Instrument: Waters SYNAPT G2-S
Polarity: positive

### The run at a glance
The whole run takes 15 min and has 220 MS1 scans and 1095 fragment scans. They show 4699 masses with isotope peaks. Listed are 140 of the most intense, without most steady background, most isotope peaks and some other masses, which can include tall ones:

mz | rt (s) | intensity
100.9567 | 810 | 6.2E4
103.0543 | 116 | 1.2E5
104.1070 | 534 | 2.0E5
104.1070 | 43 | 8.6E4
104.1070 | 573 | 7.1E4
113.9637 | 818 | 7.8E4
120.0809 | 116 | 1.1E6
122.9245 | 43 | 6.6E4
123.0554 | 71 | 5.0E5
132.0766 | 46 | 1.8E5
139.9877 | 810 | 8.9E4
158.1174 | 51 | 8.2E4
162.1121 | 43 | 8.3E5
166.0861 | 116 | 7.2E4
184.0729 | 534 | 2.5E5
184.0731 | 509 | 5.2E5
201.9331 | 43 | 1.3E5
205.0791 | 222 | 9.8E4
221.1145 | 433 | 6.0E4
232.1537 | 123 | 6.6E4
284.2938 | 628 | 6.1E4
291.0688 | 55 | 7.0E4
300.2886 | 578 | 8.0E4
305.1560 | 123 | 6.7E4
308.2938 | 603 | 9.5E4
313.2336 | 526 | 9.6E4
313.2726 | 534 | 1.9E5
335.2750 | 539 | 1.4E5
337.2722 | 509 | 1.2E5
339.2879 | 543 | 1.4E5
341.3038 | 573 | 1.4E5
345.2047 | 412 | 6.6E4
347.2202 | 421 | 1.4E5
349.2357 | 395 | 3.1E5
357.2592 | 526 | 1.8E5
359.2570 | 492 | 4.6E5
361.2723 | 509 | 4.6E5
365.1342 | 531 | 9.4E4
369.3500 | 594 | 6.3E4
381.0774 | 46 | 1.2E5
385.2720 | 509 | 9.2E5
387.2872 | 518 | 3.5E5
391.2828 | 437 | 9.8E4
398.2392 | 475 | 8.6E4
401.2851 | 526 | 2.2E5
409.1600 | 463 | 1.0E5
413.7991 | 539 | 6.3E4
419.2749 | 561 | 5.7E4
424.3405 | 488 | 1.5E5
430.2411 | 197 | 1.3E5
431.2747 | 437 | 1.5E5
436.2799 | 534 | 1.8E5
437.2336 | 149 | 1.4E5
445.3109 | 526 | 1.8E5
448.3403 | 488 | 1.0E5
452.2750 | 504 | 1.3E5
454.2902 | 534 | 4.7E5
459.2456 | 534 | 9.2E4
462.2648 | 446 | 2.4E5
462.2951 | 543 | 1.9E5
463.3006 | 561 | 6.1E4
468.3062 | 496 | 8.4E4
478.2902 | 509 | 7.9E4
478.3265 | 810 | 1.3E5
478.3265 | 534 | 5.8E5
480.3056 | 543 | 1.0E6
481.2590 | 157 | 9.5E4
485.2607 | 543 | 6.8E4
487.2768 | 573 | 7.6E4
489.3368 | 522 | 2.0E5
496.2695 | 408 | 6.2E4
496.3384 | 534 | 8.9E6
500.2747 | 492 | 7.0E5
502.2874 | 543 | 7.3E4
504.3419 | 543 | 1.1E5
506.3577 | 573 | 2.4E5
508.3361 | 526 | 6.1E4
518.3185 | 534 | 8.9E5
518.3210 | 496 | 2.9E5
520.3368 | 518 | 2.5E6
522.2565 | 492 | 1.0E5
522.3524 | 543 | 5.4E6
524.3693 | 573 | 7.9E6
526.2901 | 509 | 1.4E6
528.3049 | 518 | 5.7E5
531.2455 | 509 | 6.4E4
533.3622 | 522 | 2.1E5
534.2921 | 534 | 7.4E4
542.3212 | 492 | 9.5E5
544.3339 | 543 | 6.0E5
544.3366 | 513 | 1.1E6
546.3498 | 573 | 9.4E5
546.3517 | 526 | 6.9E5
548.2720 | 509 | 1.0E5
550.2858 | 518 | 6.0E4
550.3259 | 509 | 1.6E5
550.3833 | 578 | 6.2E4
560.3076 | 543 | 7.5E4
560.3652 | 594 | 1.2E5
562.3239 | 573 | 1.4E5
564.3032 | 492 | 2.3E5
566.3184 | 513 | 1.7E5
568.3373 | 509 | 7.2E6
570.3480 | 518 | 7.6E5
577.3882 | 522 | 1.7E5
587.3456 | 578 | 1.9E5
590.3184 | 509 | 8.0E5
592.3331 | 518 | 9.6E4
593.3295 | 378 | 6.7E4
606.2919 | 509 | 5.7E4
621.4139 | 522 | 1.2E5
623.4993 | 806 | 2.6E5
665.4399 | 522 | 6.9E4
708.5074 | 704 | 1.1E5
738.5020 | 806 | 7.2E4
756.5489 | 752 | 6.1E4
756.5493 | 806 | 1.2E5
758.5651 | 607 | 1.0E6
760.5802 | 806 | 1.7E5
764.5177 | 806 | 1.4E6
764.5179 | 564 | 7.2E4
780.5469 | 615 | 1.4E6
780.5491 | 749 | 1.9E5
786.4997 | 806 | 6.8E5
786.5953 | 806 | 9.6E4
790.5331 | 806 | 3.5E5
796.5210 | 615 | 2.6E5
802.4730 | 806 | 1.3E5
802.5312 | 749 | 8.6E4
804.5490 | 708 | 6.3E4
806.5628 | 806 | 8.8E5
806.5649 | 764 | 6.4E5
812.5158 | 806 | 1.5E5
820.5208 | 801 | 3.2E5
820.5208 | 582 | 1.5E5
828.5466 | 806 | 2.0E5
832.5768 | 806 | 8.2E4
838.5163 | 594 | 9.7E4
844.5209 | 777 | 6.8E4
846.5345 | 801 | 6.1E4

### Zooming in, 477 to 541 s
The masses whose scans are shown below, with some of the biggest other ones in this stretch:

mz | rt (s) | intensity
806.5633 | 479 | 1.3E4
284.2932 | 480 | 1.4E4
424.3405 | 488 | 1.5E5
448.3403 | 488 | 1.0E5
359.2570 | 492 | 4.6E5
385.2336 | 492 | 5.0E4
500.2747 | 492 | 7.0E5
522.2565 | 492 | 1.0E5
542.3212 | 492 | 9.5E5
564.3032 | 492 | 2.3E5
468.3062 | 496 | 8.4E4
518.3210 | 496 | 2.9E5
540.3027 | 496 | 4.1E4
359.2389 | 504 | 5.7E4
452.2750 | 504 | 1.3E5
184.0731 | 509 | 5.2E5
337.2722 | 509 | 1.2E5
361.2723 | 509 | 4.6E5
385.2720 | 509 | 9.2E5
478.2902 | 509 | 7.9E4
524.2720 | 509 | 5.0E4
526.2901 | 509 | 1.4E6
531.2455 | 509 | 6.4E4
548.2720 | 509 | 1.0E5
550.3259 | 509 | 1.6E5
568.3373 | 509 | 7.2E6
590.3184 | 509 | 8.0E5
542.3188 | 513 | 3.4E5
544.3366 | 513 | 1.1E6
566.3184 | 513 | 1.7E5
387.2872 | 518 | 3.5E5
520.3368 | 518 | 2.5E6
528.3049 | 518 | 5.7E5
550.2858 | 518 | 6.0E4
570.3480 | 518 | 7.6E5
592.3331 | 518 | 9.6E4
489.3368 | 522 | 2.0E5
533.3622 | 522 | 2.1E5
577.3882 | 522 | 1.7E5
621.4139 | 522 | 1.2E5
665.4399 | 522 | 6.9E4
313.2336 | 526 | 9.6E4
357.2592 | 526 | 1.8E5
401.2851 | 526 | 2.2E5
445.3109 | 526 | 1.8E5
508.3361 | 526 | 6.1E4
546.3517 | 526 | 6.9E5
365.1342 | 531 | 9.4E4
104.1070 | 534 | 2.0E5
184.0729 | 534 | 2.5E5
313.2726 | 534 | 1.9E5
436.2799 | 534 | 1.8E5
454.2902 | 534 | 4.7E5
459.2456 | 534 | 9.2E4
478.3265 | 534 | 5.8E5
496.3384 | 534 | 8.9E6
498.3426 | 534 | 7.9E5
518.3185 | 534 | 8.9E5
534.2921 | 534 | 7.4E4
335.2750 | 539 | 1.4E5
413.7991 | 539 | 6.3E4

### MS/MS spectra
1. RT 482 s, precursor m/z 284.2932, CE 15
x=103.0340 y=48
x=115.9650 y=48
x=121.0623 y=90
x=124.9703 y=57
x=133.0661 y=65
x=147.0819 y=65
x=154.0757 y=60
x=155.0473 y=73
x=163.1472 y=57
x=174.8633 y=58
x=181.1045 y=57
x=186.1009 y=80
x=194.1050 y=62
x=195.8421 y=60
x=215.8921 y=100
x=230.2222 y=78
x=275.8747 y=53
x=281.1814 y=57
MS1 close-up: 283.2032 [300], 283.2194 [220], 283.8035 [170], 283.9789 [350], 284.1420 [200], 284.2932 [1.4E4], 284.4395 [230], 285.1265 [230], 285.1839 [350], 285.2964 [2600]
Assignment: Ion formula probably C18H38NO+. Some main peaks are unassigned, so the spectrum may be mixed.

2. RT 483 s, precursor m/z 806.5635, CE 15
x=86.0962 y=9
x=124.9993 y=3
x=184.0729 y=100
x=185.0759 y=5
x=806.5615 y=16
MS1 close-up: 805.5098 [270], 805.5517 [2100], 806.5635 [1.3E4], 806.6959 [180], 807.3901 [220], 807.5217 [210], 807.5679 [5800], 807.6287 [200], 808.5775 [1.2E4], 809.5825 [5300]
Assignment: [M+H]+ of PC 38:6, C46H80NO8P (rule-based lipid annotation).
Fragment ions: 806.5615: C46H81NO8P+ (precursor); 184.0729: C5H15NO4P+; 86.0962: C5H12N+

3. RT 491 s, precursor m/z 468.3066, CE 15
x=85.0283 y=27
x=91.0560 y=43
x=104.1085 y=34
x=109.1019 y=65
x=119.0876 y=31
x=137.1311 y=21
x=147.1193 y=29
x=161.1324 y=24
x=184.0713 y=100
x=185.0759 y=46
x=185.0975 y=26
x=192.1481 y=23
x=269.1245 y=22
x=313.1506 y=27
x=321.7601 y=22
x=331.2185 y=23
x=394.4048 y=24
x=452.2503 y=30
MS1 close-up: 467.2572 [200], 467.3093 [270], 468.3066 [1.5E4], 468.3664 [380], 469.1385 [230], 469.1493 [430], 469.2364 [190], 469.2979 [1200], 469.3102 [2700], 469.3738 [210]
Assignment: The ion is C22H47NO7P+. A better scan would help confirm this.

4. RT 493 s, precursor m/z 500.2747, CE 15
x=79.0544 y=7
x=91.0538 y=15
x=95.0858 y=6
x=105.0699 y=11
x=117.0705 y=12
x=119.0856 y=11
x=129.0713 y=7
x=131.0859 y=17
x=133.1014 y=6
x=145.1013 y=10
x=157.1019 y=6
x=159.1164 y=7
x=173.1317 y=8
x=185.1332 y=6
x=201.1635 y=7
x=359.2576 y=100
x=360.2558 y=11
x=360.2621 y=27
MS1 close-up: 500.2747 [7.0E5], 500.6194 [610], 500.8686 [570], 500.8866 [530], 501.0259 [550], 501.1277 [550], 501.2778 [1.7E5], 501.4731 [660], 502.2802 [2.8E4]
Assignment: [M+H]+ of LPE 20:5, C25H42NO7P (rule-based lipid annotation).
Fragment ions: 359.2576: C23H35O3+; 201.1635: C15H21+; 185.1332: C14H17+; 173.1317: C13H17+; 159.1164: C12H15+; 157.1019: C12H13+; 145.1013: C11H13+; 133.1014: C10H13+; 131.0859: C10H11+; 119.0856: C9H11+; 117.0705: C9H9+; 105.0699: C8H9+; 95.0858: C7H11+; 91.0538: C7H7+; 79.0544: C6H7+

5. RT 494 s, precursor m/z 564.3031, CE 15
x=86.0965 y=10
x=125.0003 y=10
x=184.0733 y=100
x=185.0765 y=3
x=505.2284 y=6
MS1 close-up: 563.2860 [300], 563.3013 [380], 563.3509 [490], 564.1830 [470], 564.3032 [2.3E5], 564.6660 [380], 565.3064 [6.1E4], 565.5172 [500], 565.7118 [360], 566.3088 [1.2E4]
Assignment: The ion is C28H48NNaO7P+. Confidence 0.96.
Fragment ions: 86.0965: C5H12N+

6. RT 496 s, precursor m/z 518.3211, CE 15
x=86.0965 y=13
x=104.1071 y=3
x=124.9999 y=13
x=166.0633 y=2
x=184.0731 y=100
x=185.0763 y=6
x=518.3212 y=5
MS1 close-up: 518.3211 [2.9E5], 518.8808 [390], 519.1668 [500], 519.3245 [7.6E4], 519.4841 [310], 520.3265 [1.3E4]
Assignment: [M+H]+ of LPC 18:3, C26H48NO7P (rule-based lipid annotation).
Fragment ions: 518.3212: C26H49NO7P+ (precursor); 184.0731: C5H15NO4P+; 124.9999: C2H6O4P+; 86.0965: C5H12N+

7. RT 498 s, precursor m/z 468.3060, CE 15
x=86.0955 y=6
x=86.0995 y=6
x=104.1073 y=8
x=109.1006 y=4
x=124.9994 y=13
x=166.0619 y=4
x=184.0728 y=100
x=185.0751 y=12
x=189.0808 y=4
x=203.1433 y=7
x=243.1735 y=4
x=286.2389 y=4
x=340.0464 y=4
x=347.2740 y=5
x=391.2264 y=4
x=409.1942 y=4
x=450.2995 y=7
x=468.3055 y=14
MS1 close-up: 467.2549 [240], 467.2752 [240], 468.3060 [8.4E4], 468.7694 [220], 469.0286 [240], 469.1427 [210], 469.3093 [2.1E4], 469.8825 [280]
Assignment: [M+H]+ of LPC 14:0, C22H46NO7P (rule-based lipid annotation).
Fragment ions: 468.3055: C22H47NO7P+ (precursor); 450.2995: C22H45NO6P+ (loss of H2O); 203.1433: C14H19O+; 184.0728: C5H15NO4P+; 124.9994: C2H6O4P+; 104.1073: C5H14NO+; 86.0955: C5H12N+

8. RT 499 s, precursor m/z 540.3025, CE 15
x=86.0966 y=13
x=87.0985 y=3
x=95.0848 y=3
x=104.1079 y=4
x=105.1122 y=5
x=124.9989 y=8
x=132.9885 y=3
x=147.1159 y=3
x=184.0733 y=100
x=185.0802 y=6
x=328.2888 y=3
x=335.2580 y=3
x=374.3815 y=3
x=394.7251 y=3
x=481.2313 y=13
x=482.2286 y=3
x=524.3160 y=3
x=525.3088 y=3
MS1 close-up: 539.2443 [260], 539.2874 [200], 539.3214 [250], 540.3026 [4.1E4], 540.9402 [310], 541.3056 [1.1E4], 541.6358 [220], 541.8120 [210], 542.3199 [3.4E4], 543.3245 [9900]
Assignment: Elutes with scan 6, and the two masses fit one molecule, C26H48NO7P, as [M+H]+ there and [M+Na]+ here. So this ion is probably C26H48NNaO7P+.
Fragment ions: 481.2313: C23H39NaO7P+ (loss of C3H9N); 185.0802: C9H13O4+; 104.1079: C5H14NO+; 86.0966: C5H12N+

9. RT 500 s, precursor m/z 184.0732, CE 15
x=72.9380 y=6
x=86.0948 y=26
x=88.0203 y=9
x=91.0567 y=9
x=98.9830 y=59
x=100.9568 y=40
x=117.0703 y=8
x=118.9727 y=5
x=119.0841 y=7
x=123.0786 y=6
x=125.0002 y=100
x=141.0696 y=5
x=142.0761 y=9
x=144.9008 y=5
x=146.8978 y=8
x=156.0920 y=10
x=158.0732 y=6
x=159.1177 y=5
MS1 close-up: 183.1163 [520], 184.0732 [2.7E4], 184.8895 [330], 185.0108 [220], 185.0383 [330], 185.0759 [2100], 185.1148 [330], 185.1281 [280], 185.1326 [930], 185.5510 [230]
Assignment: Ion formula probably C5H15NO4P+. A better scan would help confirm this.

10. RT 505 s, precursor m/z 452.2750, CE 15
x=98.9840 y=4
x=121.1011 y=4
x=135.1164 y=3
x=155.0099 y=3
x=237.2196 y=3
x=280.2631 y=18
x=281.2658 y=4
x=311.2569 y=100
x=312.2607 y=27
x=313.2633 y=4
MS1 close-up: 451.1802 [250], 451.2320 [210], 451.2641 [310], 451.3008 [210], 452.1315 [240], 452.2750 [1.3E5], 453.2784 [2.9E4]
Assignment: Level 3: LPE 16:1 | C21H42NO7P | [M+H]+.
Fragment ions: 311.2569: C19H35O3+; 280.2631: C18H34NO+; 98.9840: H4O4P+

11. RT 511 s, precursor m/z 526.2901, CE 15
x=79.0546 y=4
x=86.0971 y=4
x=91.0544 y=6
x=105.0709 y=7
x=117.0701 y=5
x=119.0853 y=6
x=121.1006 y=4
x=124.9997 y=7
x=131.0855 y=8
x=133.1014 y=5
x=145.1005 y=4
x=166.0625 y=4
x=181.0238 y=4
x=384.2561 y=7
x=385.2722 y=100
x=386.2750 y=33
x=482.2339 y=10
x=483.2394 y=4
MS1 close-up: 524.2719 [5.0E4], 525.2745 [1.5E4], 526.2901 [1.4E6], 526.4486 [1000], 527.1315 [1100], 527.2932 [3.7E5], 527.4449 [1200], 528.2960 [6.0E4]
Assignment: Level 3: LPE 22:6 | C27H44NO7P | [M+H]+.
Fragment ions: 133.1014: C10H13+; 131.0855: C10H11+; 119.0853: C9H11+; 117.0701: C9H9+; 91.0544: C7H7+; 79.0546: C6H7+

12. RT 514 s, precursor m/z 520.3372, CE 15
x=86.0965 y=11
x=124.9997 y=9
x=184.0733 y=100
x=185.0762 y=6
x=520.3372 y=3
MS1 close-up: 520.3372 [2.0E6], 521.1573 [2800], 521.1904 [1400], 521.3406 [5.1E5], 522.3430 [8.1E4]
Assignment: Likely the lipid LPC 18:2 (C26H50NO7P, [M+H]+). Confidence 0.84.
Fragment ions: 520.3372: C26H51NO7P+ (precursor); 184.0733: C5H15NO4P+; 124.9997: C2H6O4P+; 86.0965: C5H12N+

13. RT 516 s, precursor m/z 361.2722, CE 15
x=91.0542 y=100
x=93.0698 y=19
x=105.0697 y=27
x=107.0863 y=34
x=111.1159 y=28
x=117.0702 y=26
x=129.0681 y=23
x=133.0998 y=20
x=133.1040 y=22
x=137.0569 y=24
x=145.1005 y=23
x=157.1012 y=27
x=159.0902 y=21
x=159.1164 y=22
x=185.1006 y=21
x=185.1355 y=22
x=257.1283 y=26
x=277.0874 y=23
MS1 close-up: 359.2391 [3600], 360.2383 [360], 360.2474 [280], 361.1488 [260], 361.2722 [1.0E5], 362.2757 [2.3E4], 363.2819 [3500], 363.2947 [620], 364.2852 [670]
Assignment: Ion formula probably C23H37O3+. Some main peaks are unassigned, so the spectrum may be mixed.

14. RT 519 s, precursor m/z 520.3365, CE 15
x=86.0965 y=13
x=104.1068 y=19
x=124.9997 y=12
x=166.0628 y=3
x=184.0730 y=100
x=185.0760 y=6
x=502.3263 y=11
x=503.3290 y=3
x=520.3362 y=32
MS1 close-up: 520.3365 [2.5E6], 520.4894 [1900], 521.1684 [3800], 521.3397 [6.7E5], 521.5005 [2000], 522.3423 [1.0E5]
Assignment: LPC 18:2, C26H50NO7P, [M+H]+; lysophosphatidylcholine by its class-specific fragments. The chain is known only by its carbons and double bonds.
Fragment ions: 520.3362: C26H51NO7P+ (precursor); 502.3263: C26H49NO6P+ (loss of H2O); 184.0730: C5H15NO4P+; 124.9997: C2H6O4P+; 104.1068: C5H14NO+; 86.0965: C5H12N+

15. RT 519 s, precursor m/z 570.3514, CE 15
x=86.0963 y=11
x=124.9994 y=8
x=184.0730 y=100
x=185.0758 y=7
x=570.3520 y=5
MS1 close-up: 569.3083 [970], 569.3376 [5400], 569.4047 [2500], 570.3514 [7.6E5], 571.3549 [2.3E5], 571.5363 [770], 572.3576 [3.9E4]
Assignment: The ion is C30H53NO7P+. Confidence 1.00.
Fragment ions: 570.3520: C30H53NO7P+ (precursor); 184.0730: C5H15NO4P+; 124.9994: C2H6O4P+; 86.0963: C5H12N+

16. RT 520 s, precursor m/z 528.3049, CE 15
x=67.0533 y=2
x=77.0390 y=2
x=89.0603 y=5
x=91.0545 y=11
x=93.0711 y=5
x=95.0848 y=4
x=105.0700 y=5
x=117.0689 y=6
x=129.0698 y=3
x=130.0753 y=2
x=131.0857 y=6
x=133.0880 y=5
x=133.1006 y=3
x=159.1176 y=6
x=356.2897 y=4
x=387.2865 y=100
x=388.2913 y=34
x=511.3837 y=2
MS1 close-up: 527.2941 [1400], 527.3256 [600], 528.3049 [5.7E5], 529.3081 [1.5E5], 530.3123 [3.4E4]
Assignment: LPE 22:5, C27H46NO7P, [M+H]+; lysophosphatidylethanolamine by its class-specific fragments.
Fragment ions: 159.1176: C12H15+; 131.0857: C10H11+; 117.0689: C9H9+; 105.0700: C8H9+; 95.0848: C7H11+; 91.0545: C7H7+

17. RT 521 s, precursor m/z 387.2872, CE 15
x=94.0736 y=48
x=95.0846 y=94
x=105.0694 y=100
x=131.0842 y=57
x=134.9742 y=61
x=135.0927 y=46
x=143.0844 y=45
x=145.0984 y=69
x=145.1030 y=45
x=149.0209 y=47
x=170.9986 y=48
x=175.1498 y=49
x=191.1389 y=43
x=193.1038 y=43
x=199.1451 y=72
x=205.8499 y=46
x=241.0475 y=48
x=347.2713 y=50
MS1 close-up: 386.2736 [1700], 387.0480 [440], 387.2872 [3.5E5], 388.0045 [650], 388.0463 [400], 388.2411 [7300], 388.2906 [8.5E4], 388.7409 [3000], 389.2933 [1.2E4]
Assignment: Ion formula probably C25H39O3+. Some main peaks are unassigned, so the spectrum may be mixed.

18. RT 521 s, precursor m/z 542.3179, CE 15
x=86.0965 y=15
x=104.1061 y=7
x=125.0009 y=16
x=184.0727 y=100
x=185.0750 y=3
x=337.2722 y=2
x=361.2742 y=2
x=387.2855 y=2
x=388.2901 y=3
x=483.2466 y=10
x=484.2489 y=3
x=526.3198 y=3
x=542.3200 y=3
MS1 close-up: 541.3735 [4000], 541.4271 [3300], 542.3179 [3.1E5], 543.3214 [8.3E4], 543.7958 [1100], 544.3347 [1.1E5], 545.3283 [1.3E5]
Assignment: Ion formula probably C26H50NNaO7P+. Confidence 0.87.
Fragment ions: 542.3200: C26H50NNaO7P+ (precursor); 483.2466: C23H41NaO7P+ (loss of C3H9N); 104.1061: C5H14NO+; 86.0965: C5H12N+

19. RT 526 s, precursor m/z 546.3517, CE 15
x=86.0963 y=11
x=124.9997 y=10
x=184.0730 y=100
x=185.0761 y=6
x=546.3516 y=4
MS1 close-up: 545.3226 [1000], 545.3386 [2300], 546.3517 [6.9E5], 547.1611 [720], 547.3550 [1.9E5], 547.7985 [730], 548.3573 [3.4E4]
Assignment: Likely the lipid LPC 20:3 (C28H52NO7P, [M+H]+). Confidence 0.71.
Fragment ions: 546.3516: C28H53NO7P+ (precursor); 184.0730: C5H15NO4P+; 124.9997: C2H6O4P+; 86.0963: C5H12N+

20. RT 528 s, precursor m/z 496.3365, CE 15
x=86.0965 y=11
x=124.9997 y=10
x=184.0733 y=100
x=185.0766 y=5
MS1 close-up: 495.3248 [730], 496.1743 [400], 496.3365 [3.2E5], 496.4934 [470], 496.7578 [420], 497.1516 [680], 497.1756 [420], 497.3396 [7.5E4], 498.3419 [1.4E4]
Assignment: The ion is C24H51NO7P+. Confidence 1.00. Likely class: Glycerophospholipids.
Fragment ions: 184.0733: C5H15NO4P+; 124.9997: C2H6O4P+; 86.0965: C5H12N+

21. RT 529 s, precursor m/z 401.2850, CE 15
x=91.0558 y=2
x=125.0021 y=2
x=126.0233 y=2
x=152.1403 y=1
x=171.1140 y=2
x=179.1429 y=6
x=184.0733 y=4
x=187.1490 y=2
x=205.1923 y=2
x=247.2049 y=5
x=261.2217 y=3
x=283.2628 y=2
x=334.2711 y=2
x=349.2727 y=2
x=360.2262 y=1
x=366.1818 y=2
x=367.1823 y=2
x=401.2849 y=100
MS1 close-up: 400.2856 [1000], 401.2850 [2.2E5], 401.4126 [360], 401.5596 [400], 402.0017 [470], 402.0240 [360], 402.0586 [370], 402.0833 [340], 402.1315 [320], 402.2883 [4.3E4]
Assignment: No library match. No confident formula.

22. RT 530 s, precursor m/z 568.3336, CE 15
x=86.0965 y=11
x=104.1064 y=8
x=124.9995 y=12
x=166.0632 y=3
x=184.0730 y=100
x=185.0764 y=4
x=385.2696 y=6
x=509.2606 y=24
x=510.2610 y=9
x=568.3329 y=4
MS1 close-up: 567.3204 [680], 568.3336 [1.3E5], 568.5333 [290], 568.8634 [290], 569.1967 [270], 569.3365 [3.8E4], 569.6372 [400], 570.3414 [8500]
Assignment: Likely the lipid LPC 22:6 (C30H50NO7P, [M+H]+). Confidence 0.81.
Fragment ions: 568.3329: C30H51NO7P+ (precursor); 385.2696: C18H42O6P+; 184.0730: C5H15NO4P+; 124.9995: C2H6O4P+; 104.1064: C5H14NO+; 86.0965: C5H12N+

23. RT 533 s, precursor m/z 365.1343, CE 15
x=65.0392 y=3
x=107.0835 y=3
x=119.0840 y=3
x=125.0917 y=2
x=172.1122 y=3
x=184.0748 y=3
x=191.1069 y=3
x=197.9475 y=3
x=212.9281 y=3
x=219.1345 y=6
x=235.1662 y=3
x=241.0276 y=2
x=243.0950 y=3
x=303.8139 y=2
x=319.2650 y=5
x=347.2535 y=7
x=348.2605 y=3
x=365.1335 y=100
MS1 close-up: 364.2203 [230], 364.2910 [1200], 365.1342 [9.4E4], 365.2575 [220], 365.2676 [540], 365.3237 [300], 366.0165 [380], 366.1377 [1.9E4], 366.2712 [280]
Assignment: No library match. No confident formula.

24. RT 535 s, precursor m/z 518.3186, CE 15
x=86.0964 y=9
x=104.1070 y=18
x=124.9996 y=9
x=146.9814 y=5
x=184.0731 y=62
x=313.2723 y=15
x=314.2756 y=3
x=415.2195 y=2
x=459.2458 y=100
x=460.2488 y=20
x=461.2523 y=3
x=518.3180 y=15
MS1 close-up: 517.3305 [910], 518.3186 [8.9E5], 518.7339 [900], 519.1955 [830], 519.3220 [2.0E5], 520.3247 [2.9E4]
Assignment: Elutes with scan 20, and together they fit one molecule, C24H50NO7P, as [M+H]+ there and [M+Na]+ here. Lipid LPC 16:0 (C24H50NO7P, [M+Na]+); chains and positions are not fixed. Confidence 0.94.
Fragment ions: 518.3180: C24H50NNaO7P+ (precursor); 459.2458: C21H41NaO7P+ (loss of C3H9N); 313.2723: C19H37O3+; 146.9814: C2H5NaO4P+; 104.1070: C5H14NO+; 86.0964: C5H12N+

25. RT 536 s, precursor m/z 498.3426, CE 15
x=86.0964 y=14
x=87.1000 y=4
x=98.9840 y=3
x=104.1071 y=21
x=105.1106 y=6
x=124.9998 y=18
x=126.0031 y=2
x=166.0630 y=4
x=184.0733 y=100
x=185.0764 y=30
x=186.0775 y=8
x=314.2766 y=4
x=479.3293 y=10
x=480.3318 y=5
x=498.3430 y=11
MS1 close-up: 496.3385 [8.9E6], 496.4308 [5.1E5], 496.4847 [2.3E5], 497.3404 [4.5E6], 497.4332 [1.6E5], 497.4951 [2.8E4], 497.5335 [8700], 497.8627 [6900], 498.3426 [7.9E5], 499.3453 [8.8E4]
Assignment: Ion formula probably C24H51NO7P+. The selected precursor is its M+2 isotope peak. Confidence 0.59.

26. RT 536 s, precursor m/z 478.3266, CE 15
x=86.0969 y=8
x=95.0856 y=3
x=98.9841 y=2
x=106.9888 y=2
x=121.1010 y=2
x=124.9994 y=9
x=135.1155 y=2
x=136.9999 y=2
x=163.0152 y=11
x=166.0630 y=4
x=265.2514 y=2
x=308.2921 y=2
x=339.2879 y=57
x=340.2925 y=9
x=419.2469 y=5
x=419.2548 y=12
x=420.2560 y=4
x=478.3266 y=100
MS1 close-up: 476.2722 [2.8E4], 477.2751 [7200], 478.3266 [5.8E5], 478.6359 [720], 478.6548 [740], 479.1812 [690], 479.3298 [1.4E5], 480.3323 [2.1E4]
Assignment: Ion formula probably C24H49NO6P+. Confidence 0.90. Likely class: Glycerophospholipids. A better scan would help confirm this.
Fragment ions: 478.3266: C24H49NO6P+ (precursor); 419.2548: C21H40O6P+ (loss of C3H9N); 339.2879: C21H39O3+; 166.0630: C5H13NO3P+; 163.0152: C5H8O4P+; 124.9994: C2H6O4P+; 95.0856: C7H11+; 86.0969: C5H12N+

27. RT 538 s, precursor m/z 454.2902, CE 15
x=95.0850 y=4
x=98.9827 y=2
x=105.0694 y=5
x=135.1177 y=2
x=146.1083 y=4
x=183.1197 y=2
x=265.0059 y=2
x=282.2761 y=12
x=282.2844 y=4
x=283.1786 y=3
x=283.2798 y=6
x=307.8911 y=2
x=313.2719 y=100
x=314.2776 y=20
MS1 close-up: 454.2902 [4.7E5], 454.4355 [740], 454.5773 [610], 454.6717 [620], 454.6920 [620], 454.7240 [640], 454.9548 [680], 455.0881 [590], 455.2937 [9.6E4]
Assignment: [M+H]+ of LPE 16:0, C21H44NO7P (rule-based lipid annotation). Branching and the place of the chain on the backbone are not determined.
Fragment ions: 313.2719: C19H37O3+; 105.0694: C8H9+

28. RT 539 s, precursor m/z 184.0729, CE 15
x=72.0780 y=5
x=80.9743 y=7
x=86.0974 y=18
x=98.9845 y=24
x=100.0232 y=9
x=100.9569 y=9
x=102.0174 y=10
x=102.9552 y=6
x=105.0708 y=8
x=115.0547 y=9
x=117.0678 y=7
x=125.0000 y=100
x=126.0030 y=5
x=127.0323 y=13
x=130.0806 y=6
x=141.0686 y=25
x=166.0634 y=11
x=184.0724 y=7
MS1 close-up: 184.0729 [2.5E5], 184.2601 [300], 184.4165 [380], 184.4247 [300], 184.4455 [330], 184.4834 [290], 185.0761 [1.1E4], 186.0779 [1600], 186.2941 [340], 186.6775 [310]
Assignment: Appears at about the same time as scan 24, whose fragments include this mass, so it may be a piece broken off in the ion source. Without that clue: The ion is C5H15NO4P+. May be an in-source fragment. Confidence 0.95.
Fragment ions: 184.0724: C5H15NO4P+ (precursor); 166.0634: C5H13NO3P+ (loss of H2O); 125.0000: C2H6O4P+ (loss of C3H9N); 98.9845: H4O4P+ (loss of C5H11N); 86.0974: C5H12N+ (loss of H3PO4); 80.9743: H2O3P+

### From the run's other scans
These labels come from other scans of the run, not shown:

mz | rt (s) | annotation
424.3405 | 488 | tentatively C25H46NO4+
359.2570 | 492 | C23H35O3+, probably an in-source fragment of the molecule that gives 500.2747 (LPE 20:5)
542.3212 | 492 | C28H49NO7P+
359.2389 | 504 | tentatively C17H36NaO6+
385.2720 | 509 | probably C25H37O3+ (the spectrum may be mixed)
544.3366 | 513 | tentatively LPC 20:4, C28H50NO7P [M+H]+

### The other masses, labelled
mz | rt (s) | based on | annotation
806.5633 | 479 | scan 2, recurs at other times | PC 38:6, C46H80NO8P [M+H]+ (perhaps background, or a peak's tail)
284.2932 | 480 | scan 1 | tentatively C18H38NO+ (the spectrum may be mixed)
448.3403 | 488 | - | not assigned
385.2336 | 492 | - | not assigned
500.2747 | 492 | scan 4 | LPE 20:5, C25H42NO7P [M+H]+
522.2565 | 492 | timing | probably [M+Na]+ of the molecule that gives 500.2747 (LPE 20:5)
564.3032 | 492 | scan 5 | C28H48NNaO7P+
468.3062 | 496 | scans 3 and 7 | LPC 14:0, C22H46NO7P [M+H]+
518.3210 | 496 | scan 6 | LPC 18:3, C26H48NO7P [M+H]+
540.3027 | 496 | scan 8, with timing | probably [M+Na]+ of the molecule that gives 518.3210 (LPC 18:3)
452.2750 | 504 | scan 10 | LPE 16:1, C21H42NO7P [M+H]+
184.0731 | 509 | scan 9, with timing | C5H15NO4P+, probably an in-source fragment of the molecule that gives 568.3373 (likely LPC 22:6)
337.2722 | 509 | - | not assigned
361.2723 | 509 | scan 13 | tentatively C23H37O3+ (the spectrum may be mixed)
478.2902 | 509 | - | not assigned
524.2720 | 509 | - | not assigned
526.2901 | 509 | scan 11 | LPE 22:6, C27H44NO7P [M+H]+
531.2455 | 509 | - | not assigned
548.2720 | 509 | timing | probably [M+Na]+ of the molecule that gives 526.2901 (LPE 22:6)
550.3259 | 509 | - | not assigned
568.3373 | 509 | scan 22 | likely LPC 22:6, C30H50NO7P [M+H]+
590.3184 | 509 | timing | probably [M+Na]+ of the molecule that gives 568.3373 (likely LPC 22:6)
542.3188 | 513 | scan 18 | tentatively C26H50NNaO7P+
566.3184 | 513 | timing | probably [M+Na]+ of the molecule that gives 544.3366 (tentatively LPC 20:4)
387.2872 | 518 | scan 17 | tentatively C25H39O3+ (the spectrum may be mixed)
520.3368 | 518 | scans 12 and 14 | likely LPC 18:2, C26H50NO7P [M+H]+
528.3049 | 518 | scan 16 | LPE 22:5, C27H46NO7P [M+H]+
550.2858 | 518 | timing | probably [M+Na]+ of the molecule that gives 528.3049 (LPE 22:5)
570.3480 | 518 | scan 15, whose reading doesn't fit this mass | not assigned
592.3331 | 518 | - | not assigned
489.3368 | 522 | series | likely a PEG-type polymer or detergent, in a series with steps of C2H4O
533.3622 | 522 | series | likely a PEG-type polymer or detergent, in a series with steps of C2H4O
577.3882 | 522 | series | likely a PEG-type polymer or detergent, in a series with steps of C2H4O
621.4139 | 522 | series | likely a PEG-type polymer or detergent, in a series with steps of C2H4O
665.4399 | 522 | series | likely a PEG-type polymer or detergent, in a series with steps of C2H4O
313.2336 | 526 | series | likely a PEG-type polymer or detergent, in a series with steps of C2H4O
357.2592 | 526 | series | likely a PEG-type polymer or detergent, in a series with steps of C2H4O
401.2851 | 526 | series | likely a PEG-type polymer or detergent, in a series with steps of C2H4O
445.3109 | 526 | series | likely a PEG-type polymer or detergent, in a series with steps of C2H4O
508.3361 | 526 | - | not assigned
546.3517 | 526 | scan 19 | likely LPC 20:3, C28H52NO7P [M+H]+
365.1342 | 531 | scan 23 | not assigned
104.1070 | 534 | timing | probably an in-source fragment of the molecule that gives 518.3185 (LPC 16:0)
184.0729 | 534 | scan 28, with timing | C5H15NO4P+, probably an in-source fragment of the molecule that gives 518.3185 (LPC 16:0)
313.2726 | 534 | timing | probably an in-source fragment of the molecule that gives 518.3185 (LPC 16:0)
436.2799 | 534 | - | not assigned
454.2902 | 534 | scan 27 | LPE 16:0, C21H44NO7P [M+H]+
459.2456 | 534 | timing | probably an in-source fragment of the molecule that gives 518.3185 (LPC 16:0)
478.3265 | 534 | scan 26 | tentatively C24H49NO6P+
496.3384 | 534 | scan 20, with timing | probably [M+H]+ of the molecule that gives 518.3185 (LPC 16:0)
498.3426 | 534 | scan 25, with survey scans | probably an isotope peak of 496.3384
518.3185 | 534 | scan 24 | LPC 16:0, C24H50NO7P [M+Na]+
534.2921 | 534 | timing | probably [M+K]+ of the molecule that gives 518.3185 (LPC 16:0)
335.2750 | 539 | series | likely a PEG-type polymer or detergent, in a series with steps of C2H4O
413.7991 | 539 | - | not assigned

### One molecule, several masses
- At 492 s, 3 masses probably come from one molecule, LPE 20:5 (C25H42NO7P): 500.2747 [M+H]+, 522.2565 [M+Na]+ and 359.2570 fragment.
- At 496 s, 2 masses probably come from one molecule, LPC 18:3 (C26H48NO7P): 518.3210 [M+H]+ and 540.3027 [M+Na]+.
- At 509 s, 3 masses probably come from one molecule, likely LPC 22:6 (C30H50NO7P): 568.3373 [M+H]+, 590.3184 [M+Na]+ and 184.0731 fragment.
- At 509 s, 2 masses probably come from one molecule, LPE 22:6 (C27H44NO7P): 526.2901 [M+H]+ and 548.2720 [M+Na]+.
- At 513 s, 2 masses probably come from one molecule, tentatively LPC 20:4 (C28H50NO7P): 544.3366 [M+H]+ and 566.3184 [M+Na]+.
- At 518 s, 2 masses probably come from one molecule, LPE 22:5 (C27H46NO7P): 528.3049 [M+H]+ and 550.2858 [M+Na]+.
- At 534 s, 7 masses probably come from one molecule, LPC 16:0 (C24H50NO7P): 518.3185 [M+Na]+, 496.3384 [M+H]+, 534.2921 [M+K]+, 104.1070 fragment, 184.0729 fragment, 313.2726 fragment and 459.2456 fragment.